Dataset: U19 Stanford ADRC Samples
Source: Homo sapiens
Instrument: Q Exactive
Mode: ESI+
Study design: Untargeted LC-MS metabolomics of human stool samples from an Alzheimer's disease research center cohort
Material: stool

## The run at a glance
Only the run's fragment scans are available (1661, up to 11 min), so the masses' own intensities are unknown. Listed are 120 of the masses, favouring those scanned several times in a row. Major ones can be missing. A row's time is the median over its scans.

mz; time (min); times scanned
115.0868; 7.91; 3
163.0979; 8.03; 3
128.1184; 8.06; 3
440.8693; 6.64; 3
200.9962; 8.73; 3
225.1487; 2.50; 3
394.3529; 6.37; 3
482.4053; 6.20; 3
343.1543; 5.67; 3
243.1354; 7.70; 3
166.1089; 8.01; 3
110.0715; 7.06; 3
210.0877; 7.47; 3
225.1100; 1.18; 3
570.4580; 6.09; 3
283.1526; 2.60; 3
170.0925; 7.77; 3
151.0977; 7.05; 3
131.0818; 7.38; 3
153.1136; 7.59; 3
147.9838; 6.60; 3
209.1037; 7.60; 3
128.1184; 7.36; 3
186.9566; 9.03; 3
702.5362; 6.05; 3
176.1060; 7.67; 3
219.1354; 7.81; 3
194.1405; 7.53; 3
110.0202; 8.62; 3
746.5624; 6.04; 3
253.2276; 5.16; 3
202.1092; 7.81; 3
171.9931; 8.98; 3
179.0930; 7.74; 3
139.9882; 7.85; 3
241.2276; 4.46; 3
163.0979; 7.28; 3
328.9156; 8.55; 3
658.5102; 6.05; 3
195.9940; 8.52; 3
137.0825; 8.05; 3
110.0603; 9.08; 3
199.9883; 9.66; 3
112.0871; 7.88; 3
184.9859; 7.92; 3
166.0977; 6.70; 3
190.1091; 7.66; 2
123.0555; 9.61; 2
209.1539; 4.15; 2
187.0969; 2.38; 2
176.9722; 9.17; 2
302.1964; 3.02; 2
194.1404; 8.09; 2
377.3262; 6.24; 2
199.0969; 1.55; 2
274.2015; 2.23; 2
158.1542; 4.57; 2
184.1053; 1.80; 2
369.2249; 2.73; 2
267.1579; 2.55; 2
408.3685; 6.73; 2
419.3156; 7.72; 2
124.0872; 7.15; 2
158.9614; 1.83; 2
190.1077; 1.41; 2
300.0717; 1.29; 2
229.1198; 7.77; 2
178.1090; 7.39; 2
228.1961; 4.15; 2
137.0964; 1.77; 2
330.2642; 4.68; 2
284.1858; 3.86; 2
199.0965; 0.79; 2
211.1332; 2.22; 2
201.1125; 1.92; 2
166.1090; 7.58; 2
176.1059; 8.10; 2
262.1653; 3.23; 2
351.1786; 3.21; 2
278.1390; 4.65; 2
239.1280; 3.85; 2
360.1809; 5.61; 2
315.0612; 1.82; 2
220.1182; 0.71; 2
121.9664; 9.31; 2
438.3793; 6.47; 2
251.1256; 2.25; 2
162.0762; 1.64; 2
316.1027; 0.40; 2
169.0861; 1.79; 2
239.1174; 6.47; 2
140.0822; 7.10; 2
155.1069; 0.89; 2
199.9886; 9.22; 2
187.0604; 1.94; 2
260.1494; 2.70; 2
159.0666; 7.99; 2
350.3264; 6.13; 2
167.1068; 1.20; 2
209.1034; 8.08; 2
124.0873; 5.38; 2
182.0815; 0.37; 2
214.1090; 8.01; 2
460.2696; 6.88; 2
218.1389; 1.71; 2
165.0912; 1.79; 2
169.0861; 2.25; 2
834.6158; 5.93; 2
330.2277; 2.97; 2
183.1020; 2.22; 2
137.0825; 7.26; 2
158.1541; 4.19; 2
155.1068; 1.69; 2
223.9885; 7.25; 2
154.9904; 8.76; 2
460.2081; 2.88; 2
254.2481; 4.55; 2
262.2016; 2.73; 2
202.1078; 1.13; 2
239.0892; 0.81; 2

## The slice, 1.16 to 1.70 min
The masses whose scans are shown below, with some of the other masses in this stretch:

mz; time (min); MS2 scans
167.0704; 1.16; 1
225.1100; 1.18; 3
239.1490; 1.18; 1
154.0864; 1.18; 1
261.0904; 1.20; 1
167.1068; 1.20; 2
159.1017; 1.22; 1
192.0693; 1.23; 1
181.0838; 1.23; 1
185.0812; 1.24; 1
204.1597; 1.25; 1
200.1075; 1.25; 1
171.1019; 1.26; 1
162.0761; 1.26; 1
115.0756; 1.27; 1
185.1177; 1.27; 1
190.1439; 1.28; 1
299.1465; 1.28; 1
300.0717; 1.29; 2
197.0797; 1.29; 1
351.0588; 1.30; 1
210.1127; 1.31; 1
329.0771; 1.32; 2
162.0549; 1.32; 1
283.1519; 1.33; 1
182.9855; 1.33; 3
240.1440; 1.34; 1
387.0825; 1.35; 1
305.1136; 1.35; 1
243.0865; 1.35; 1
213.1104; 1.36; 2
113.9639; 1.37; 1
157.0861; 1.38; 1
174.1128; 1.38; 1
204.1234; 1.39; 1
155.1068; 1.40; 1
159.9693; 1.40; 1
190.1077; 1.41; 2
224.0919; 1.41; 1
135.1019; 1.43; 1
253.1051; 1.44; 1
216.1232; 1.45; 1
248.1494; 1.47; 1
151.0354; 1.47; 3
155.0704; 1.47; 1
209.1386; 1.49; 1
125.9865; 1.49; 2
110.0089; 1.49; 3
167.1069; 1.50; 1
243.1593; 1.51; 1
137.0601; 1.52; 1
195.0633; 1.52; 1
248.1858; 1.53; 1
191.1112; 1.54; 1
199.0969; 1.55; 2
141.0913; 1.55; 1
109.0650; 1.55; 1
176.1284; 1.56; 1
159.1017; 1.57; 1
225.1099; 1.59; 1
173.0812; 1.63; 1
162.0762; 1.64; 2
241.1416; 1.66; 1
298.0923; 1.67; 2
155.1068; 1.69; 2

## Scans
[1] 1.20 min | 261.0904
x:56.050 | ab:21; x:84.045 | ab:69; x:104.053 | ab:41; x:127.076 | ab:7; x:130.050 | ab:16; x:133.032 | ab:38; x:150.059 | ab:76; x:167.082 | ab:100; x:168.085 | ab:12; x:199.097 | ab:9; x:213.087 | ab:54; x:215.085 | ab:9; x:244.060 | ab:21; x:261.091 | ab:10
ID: Tentative: PyroGlu-Met (C10H16N2O4S, [M+H]+), CSCCC(NC(=O)C1CCC(=O)N1)C(=O)O, or a close isomer. Class: Carboxylic acids and derivatives.
Peaks:
- 261.091: C10H17N2O4S+ precursor
- 215.085: C9H15N2O2S+ (loss of CH2O2)
- 213.087: C9H13N2O4+ (loss of CH4S)
- 167.082: C8H11N2O2+ (loss of C2H6O2S)
- 150.059: C5H12NO2S+
- 133.032: C5H9O2S+
- 130.050: C5H8NO3+
- 104.053: C4H10NS+
- 84.045: C4H6NO+

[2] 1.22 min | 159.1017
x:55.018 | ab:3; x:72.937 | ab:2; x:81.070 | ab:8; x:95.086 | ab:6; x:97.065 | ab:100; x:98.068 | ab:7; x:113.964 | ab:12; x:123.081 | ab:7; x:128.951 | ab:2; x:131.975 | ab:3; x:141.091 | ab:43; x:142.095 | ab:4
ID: C8H15O3+; most likely C8H14O3 as [M+H]+. No structure assigned.
Peaks:
- 141.091: C8H13O2+ (loss of H2O)
- 123.081: C8H11O+ (loss of 2 H2O)
- 97.065: C6H9O+ (loss of C2H6O2)
- 95.086: C7H11+ (loss of CH2O2 + H2O)
- 81.070: C6H9+ (loss of C2H6O3)

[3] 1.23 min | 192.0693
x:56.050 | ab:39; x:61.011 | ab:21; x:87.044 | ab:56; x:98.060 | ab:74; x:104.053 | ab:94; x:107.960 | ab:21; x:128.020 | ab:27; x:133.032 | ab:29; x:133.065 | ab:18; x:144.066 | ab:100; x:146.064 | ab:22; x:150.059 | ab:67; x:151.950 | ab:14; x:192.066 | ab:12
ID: Level 3: C7H13NO3S | [M+H]+ | N-acetyl-dl-methionine or isomer | CSCCC(NC(C)=O)C(=O)O The isomer CCCC(=O)NC(CS)C(=O)O fits about as well. Class: Organic acids and derivatives > Carboxylic acids and derivatives.
Peaks:
- 150.059: C5H12NO2S+ (loss of C2H2O)
- 146.064: C6H12NOS+ (loss of CH2O2)
- 144.066: C6H10NO3+ (loss of CH4S)
- 133.032: C5H9O2S+ (loss of C2H5NO)
- 104.053: C4H10NS+ (loss of C3H4O3)
- 98.060: C5H8NO+ (loss of C2H6O2S)
- 61.011: C2H5S+
- 56.050: C3H6N+

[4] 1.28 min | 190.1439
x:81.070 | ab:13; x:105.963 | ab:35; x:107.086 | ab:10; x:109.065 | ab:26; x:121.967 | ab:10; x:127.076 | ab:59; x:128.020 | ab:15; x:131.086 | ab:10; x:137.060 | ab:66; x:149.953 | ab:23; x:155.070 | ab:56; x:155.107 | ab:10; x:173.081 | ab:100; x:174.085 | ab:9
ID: Composition C9H20NO3+; not identified further. Some main peaks are unassigned, so the spectrum may be mixed.

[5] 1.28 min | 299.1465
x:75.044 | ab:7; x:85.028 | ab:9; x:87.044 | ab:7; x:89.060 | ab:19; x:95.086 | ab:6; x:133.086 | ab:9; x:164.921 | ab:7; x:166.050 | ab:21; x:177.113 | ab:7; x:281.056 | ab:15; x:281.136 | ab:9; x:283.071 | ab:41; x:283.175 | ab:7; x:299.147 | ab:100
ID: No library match. No formula scored well. Losses from the precursor: H2O to 281.136. By mass alone: 133.086 C6H13O3+, 95.086 C7H11+, 89.060 C4H9O2+, 87.044 C4H7O2+, 85.028 C4H5O2+, 75.044 C3H7O2+.

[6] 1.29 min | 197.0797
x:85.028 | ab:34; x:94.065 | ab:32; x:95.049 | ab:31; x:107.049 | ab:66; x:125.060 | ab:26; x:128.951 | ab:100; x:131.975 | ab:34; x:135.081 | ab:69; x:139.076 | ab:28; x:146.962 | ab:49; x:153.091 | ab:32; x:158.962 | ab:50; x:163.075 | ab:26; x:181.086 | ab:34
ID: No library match. No formula scored well. By mass alone: 135.081 C9H11O+, 125.060 C7H9O2+, 107.049 C7H7O+, 95.049 C6H7O+, 94.065 C6H8N+, 85.028 C4H5O2+.

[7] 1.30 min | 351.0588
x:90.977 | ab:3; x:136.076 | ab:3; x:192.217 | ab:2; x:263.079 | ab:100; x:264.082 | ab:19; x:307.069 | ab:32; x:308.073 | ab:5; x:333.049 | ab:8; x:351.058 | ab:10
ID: C16H12N2NaO6+; most likely C16H12N2O6 as [M+Na]+. No structure assigned. This ion alone may not settle the call.
Peaks:
- 351.058: C16H12N2NaO6+ precursor
- 333.049: C16H10N2NaO5+ (loss of H2O)
- 307.069: C15H12N2NaO4+ (loss of CO2)
- 263.079: C14H12N2NaO2+ (loss of C2O4)

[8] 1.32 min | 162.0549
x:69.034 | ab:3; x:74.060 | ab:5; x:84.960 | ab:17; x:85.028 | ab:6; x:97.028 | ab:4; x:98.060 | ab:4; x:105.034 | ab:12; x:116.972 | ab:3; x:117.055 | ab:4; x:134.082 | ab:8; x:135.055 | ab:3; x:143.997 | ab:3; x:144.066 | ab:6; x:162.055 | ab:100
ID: Tentative composition C9H8NO2+.

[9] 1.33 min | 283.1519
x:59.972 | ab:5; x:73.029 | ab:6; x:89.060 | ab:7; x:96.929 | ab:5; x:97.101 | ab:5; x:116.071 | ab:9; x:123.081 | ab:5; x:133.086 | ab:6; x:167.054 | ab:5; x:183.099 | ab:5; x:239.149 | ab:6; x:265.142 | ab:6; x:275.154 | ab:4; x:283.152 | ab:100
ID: Tentative composition C13H24NaO5+. This spectrum alone may not be enough to confirm it.

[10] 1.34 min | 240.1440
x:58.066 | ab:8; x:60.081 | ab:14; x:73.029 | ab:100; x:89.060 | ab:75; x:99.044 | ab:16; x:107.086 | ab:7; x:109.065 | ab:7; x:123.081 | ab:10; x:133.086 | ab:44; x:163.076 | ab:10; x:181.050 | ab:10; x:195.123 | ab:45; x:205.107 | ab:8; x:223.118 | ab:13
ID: Likely 2-[2-[2-(2-hydroxyethoxy)ethoxy]ethoxy]ethyl formate, O=COCCOCCOCCOCCO (C9H18O6, [M+NH4]+). Class: Carboxylic acids and derivatives.
Ranked candidates for C9H18O6 [M+NH4]+:
- 2-[2-[2-(2-hydroxyethoxy)ethoxy]ethoxy]ethyl formate, O=COCCOCCOCCOCCO: 0.71
- none of these: 0.29
Peaks:
- 223.118: C9H19O6+ (loss of NH3)
- 205.107: C9H17O5+ (loss of H2O + NH3)
- 195.123: C8H19O5+ (loss of CH3NO)
- 133.086: C6H13O3+ from *CCOCCOCCO
- 123.081: C8H11O+
- 109.065: C7H9O+
- 107.086: C8H11+
- 99.044: C5H7O2+
- 89.060: C4H9O2+ from *CCOCCO
- 73.029: C3H5O2+

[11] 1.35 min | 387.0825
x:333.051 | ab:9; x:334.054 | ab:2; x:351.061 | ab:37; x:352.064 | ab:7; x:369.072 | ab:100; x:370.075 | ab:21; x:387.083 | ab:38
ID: C18H15N2O8+; most likely C18H14N2O8 as [M+H]+. No structure assigned.
Peaks:
- 387.083: C18H15N2O8+ precursor
- 369.072: C18H13N2O7+ (loss of H2O)
- 351.061: C18H11N2O6+ (loss of 2 H2O)

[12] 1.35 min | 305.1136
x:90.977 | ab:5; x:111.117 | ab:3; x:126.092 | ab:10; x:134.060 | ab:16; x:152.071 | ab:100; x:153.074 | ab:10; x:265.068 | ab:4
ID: Tentative composition C15H17N2O5+.
Ranked candidates for C15H16N2O5 [M+H]+:
- Cc1ncc(CO)c(CNc2cc(C(=O)O)ccc2O)c1O (in silico): 0.10
- none of these: 0.90
Peaks:
- 152.071: C8H10NO2+
- 134.060: C8H8NO+
- 126.092: C7H12NO+

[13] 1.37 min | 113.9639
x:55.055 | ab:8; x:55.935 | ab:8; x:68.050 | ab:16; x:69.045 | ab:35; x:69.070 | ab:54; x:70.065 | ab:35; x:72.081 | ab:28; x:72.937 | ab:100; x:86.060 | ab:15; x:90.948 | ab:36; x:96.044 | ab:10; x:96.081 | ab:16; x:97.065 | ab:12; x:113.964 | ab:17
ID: Reads as iron adduct ion (FeC2H4NO+).

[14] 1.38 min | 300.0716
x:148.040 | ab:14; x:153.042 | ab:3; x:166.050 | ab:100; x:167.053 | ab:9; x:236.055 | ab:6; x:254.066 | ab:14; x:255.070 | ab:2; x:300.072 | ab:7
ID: Level 3: related to the [M+H]+ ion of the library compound, CC(O)(CC(Nc1cc(C(=O)O)ccc1O)C(=O)O)C(=O)O, with -CH2 (-14.0157 Da). 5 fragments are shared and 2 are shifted. Ion C12H14NO8+, neutral C12H13NO8. The formula is firmer than the structure.
Peaks:
- 300.072: C12H14NO8+ precursor
- 254.066: C11H12NO6+ (loss of CH2O2)
- 236.055: C11H10NO5+ (loss of CH2O2 + H2O)
- 166.050: C8H8NO3+
- 148.040: C8H6NO2+

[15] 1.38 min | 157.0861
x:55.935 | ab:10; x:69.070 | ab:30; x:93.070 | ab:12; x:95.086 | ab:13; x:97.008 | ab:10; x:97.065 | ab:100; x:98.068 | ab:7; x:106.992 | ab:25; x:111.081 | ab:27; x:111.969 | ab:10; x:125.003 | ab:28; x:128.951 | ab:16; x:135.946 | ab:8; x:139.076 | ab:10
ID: C8H13O3+; most likely C8H12O3 as [M+H]+. No structure assigned.
Peaks:
- 139.076: C8H11O2+ (loss of H2O)
- 111.081: C7H11O+ (loss of CH2O2)
- 97.065: C6H9O+ (loss of C2H4O2)
- 95.086: C7H11+ (loss of CH2O3)
- 93.070: C7H9+ (loss of CH2O2 + H2O)
- 69.070: C5H9+ (loss of C3H4O3)

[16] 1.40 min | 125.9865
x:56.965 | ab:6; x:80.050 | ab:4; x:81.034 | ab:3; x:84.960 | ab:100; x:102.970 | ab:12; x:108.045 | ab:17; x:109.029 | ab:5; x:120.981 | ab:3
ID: Reads as calcium adduct ion (CaC3H4NO2+).

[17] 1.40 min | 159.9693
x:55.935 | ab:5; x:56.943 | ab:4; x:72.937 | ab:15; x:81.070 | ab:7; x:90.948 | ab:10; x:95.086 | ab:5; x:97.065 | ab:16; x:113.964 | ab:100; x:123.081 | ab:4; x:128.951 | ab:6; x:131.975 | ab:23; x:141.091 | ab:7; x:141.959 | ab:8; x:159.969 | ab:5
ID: Reads as inorganic or metal-containing ion.

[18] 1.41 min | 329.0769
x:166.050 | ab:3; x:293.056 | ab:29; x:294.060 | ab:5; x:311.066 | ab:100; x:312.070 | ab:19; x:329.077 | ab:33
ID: Elutes with scan 7, and together they fit one molecule, C16H12N2O6, as [M+Na]+ there and [M+H]+ here. The ion is then C16H13N2O6+.
Ranked candidates for C16H12N2O6 [M+H]+:
- Actinocin, Cc1c2oc3c(C)ccc(C(=O)O)c3nc-2c(C(=O)O)c(N)c1=O: 0.16
- O=C(O)c1cccc(N=CC=Nc2cccc(C(=O)O)c2O)c1O: 0.10
- O=C(O)c1cc(N=CC=Nc2ccc(O)c(C(=O)O)c2)ccc1O: 0.05
- O=C(O)c1ccc(N=CC=Nc2ccc(C(=O)O)c(O)c2)cc1O: 0.04
- none of these: 0.65
Peaks:
- 329.077: C16H13N2O6+ precursor
- 311.066: C16H11N2O5+ (loss of H2O)
- 293.056: C16H9N2O4+ (loss of 2 H2O)

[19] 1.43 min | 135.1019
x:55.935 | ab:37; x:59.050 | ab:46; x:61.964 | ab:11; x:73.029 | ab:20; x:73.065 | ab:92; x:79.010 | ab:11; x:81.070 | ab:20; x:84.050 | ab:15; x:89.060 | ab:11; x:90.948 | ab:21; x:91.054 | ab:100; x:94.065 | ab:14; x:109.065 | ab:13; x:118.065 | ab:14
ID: C6H15O3+; most likely C6H14O3 as [M+H]+. No structure assigned.

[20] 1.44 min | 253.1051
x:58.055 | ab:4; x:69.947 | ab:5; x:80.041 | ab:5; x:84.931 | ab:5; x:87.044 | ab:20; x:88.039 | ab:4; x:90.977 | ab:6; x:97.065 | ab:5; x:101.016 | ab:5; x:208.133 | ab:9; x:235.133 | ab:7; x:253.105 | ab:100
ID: Composition C11H18NaO5+; not identified further. This ion alone may not settle the call.

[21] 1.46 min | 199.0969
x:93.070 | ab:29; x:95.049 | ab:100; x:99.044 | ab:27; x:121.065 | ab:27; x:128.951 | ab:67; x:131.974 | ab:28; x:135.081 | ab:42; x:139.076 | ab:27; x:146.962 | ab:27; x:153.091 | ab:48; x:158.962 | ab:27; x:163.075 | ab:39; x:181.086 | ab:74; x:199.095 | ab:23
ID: Tentative composition C10H15O4+.
Peaks:
- 199.095: C10H15O4+ precursor
- 181.086: C10H13O3+ (loss of H2O)
- 163.075: C10H11O2+ (loss of 2 H2O)
- 153.091: C9H13O2+ (loss of CH2O2)
- 139.076: C8H11O2+ (loss of C2H4O2)
- 135.081: C9H11O+ (loss of CH2O2 + H2O)
- 121.065: C8H9O+ (loss of C2H6O3)
- 99.044: C5H7O2+
- 95.049: C6H7O+
- 93.070: C7H9+

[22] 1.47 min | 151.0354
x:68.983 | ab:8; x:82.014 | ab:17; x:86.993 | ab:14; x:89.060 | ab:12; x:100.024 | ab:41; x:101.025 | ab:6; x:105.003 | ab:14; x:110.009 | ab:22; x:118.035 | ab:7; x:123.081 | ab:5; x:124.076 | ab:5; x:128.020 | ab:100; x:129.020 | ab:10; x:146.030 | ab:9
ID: Reads as magnesium adduct ion (MgC5H7N2O2+).

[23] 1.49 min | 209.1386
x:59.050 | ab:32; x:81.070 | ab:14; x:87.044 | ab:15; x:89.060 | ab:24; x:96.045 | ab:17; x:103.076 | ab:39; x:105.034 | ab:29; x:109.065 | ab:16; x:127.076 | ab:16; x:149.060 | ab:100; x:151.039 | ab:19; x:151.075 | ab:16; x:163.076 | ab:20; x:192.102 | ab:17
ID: C9H21O5+; most likely C9H20O5 as [M+H]+. No structure assigned. Some main peaks are unassigned, so the spectrum may be mixed.

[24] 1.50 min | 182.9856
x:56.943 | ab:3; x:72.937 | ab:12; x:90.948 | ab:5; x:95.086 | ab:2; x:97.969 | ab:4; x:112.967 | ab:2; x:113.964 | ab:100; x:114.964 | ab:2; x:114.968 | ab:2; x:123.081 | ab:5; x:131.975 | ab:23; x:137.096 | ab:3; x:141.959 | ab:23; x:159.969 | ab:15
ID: Reads as inorganic or metal-containing ion.

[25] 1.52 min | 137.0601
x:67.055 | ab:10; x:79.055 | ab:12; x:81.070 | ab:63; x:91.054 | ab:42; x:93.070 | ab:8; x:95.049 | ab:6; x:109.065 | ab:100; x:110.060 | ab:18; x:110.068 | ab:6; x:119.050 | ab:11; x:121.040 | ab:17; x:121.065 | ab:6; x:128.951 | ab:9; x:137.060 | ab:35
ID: Composition C8H9O2+; not identified further. This scan alone may not settle the call.
Peaks:
- 137.060: C8H9O2+ precursor
- 119.050: C8H7O+ (loss of H2O)
- 109.065: C7H9O+ (loss of CO)
- 95.049: C6H7O+ (loss of C2H2O)
- 93.070: C7H9+ (loss of CO2)
- 91.054: C7H7+ (loss of CH2O2)
- 81.070: C6H9+ (loss of C2O2)
- 79.055: C6H7+ (loss of C2H2O2)
- 67.055: C5H7+ (loss of C3H2O2)

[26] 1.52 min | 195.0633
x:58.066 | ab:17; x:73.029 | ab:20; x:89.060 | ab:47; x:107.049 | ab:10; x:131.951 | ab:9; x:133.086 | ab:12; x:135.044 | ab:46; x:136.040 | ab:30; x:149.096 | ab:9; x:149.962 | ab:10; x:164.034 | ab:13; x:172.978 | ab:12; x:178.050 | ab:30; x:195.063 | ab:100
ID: Tentative composition C8H12NaO4+. This ion alone may not settle the call.

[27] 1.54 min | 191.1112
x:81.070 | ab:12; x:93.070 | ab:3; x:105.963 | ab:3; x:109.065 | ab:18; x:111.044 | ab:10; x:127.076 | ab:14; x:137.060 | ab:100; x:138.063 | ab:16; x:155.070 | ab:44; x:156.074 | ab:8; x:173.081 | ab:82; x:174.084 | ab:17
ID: C8H16NO4+; most likely C8H12O4 as [M+NH4]+. No structure assigned. The selected precursor is its M+1 isotope peak.

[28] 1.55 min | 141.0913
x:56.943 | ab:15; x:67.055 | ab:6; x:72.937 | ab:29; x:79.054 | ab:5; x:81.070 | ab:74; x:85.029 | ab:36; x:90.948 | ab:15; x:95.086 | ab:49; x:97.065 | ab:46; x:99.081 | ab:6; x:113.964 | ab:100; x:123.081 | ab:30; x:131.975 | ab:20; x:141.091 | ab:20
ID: Composition C8H13O2+; not identified further.
Peaks:
- 141.091: C8H13O2+ precursor
- 123.081: C8H11O+ (loss of H2O)
- 99.081: C6H11O+ (loss of C2H2O)
- 97.065: C6H9O+ (loss of C2H4O)
- 95.086: C7H11+ (loss of CH2O2)
- 85.029: C4H5O2+ (loss of C4H8)
- 81.070: C6H9+ (loss of C2H4O2)
- 79.054: C6H7+ (loss of C2H6O2)
- 67.055: C5H7+ (loss of C3H6O2)

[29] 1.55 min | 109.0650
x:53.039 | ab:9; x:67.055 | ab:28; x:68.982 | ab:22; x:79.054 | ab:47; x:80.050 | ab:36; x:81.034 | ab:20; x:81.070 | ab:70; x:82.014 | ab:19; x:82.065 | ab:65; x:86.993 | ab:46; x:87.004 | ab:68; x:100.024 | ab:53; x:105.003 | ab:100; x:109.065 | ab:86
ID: Composition C7H9O+; not identified further. Some main peaks are unassigned, so the spectrum may be mixed.

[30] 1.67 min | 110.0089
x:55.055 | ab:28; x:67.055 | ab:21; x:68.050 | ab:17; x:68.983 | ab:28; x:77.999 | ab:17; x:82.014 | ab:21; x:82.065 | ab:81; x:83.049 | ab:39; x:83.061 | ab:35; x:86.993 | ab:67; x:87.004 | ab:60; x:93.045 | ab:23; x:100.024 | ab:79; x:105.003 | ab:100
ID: Reads as magnesium adduct ion (MgC3H4NO2+).

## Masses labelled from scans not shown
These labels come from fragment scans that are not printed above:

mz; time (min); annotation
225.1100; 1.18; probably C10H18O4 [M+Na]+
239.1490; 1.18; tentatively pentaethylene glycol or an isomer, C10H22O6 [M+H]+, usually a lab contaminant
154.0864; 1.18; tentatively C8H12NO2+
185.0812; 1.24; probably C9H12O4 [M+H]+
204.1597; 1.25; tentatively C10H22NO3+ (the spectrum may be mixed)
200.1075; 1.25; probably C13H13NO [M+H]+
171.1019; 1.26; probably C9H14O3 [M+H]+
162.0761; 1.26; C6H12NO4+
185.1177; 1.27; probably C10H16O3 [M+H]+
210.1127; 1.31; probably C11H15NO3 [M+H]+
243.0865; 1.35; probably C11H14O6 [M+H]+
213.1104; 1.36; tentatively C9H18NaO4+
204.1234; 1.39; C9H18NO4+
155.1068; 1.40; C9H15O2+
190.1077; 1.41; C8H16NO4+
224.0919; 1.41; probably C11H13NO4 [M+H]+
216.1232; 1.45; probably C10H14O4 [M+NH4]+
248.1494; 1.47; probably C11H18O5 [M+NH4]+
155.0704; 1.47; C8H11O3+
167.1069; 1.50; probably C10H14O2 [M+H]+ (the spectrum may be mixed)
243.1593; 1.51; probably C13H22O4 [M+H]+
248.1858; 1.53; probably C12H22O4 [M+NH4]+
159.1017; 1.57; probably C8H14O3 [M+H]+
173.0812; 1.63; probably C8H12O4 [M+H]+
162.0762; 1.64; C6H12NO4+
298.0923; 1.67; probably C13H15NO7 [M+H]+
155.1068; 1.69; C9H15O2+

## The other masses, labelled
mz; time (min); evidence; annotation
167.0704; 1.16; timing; probably [M+H-H2O]+ of the molecule that gives 185.0812 (C9H12O4)
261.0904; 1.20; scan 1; tentatively PyroGlu-Met or an isomer, C10H16N2O4S [M+H]+
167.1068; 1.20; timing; probably [M+H-H2O]+ of the molecule that gives 185.1177 (C10H16O3)
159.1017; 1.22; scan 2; probably C8H14O3 [M+H]+
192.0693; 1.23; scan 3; tentatively N-acetyl-dl-methionine or an isomer, C7H13NO3S [M+H]+
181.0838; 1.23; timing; probably [M+Na]+ of the molecule that gives 159.1017 (C8H14O3)
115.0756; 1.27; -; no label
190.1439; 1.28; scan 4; probably C9H20NO3+ (the spectrum may be mixed)
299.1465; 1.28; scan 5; no label
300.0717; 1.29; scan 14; probably C12H13NO8 [M+H]+
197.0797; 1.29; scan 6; no label
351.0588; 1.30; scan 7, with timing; probably [M+Na]+ of the molecule that gives 329.0771 (C16H12N2O6)
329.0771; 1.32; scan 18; probably C16H12N2O6 [M+H]+
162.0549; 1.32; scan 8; tentatively C9H8NO2+
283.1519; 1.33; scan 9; tentatively C13H24NaO5+
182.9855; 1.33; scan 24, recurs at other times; probably an inorganic or metal-containing ion (perhaps background, or a peak's tail)
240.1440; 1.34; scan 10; likely 2-[2-[2-(2-hydroxyethoxy)ethoxy]ethoxy]ethyl formate, C9H18O6 [M+NH4]+, usually a lab contaminant
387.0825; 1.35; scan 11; probably C18H14N2O8 [M+H]+
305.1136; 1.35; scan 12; tentatively C15H17N2O5+
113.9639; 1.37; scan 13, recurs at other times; probably an iron adduct ion (perhaps background, or a peak's tail)
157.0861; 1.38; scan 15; probably C8H12O3 [M+H]+
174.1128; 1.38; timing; probably [M+NH4]+ of the molecule that gives 157.0861 (C8H12O3)
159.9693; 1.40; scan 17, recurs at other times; probably an inorganic or metal-containing ion (perhaps background, or a peak's tail)
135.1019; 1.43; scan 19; probably C6H14O3 [M+H]+
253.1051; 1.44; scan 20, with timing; probably [M+Na]+ of the molecule that gives 248.1494 (C11H18O5)
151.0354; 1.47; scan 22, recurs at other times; probably a magnesium adduct ion (perhaps background, or a peak's tail)
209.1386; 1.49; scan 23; probably C9H20O5 [M+H]+ (the spectrum may be mixed)
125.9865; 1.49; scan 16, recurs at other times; probably a calcium adduct ion (perhaps background, or a peak's tail)
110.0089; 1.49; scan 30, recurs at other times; probably a magnesium adduct ion (perhaps background, or a peak's tail)
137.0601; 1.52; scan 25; probably C8H9O2+
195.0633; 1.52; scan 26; tentatively C8H12NaO4+
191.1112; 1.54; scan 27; perhaps an isotope peak of C8H16NO4+
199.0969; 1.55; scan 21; tentatively C10H15O4+
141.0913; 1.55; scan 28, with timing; probably [M+H-H2O]+ of the molecule that gives 159.1017 (C8H14O3)
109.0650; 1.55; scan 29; probably C7H9O+ (the spectrum may be mixed)
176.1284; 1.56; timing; probably [M+NH4]+ of the molecule that gives 159.1017 (C8H14O3)
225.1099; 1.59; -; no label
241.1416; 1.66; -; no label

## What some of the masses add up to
- At 1.22 min, 2 masses probably come from one molecule, C8H14O3: 159.1017 [M+H]+ and 181.0838 [M+Na]+.
- At 1.24 min, 2 masses probably come from one molecule, C9H12O4: 185.0812 [M+H]+ and 167.0704 [M+H-H2O]+.
- At 1.27 min, 2 masses probably come from one molecule, C10H16O3: 185.1177 [M+H]+ and 167.1068 [M+H-H2O]+.
- At 1.32 min, 2 masses probably come from one molecule, C16H12N2O6: 329.0771 [M+H]+ and 351.0588 [M+Na]+.
- At 1.38 min, 2 masses probably come from one molecule, C8H12O3: 157.0861 [M+H]+ and 174.1128 [M+NH4]+.
- At 1.47 min, 2 masses probably come from one molecule, C11H18O5: 248.1494 [M+NH4]+ and 253.1051 [M+Na]+.
- At 1.57 min, 3 masses probably come from one molecule, C8H14O3: 159.1017 [M+H]+, 176.1284 [M+NH4]+ and 141.0913 [M+H-H2O]+.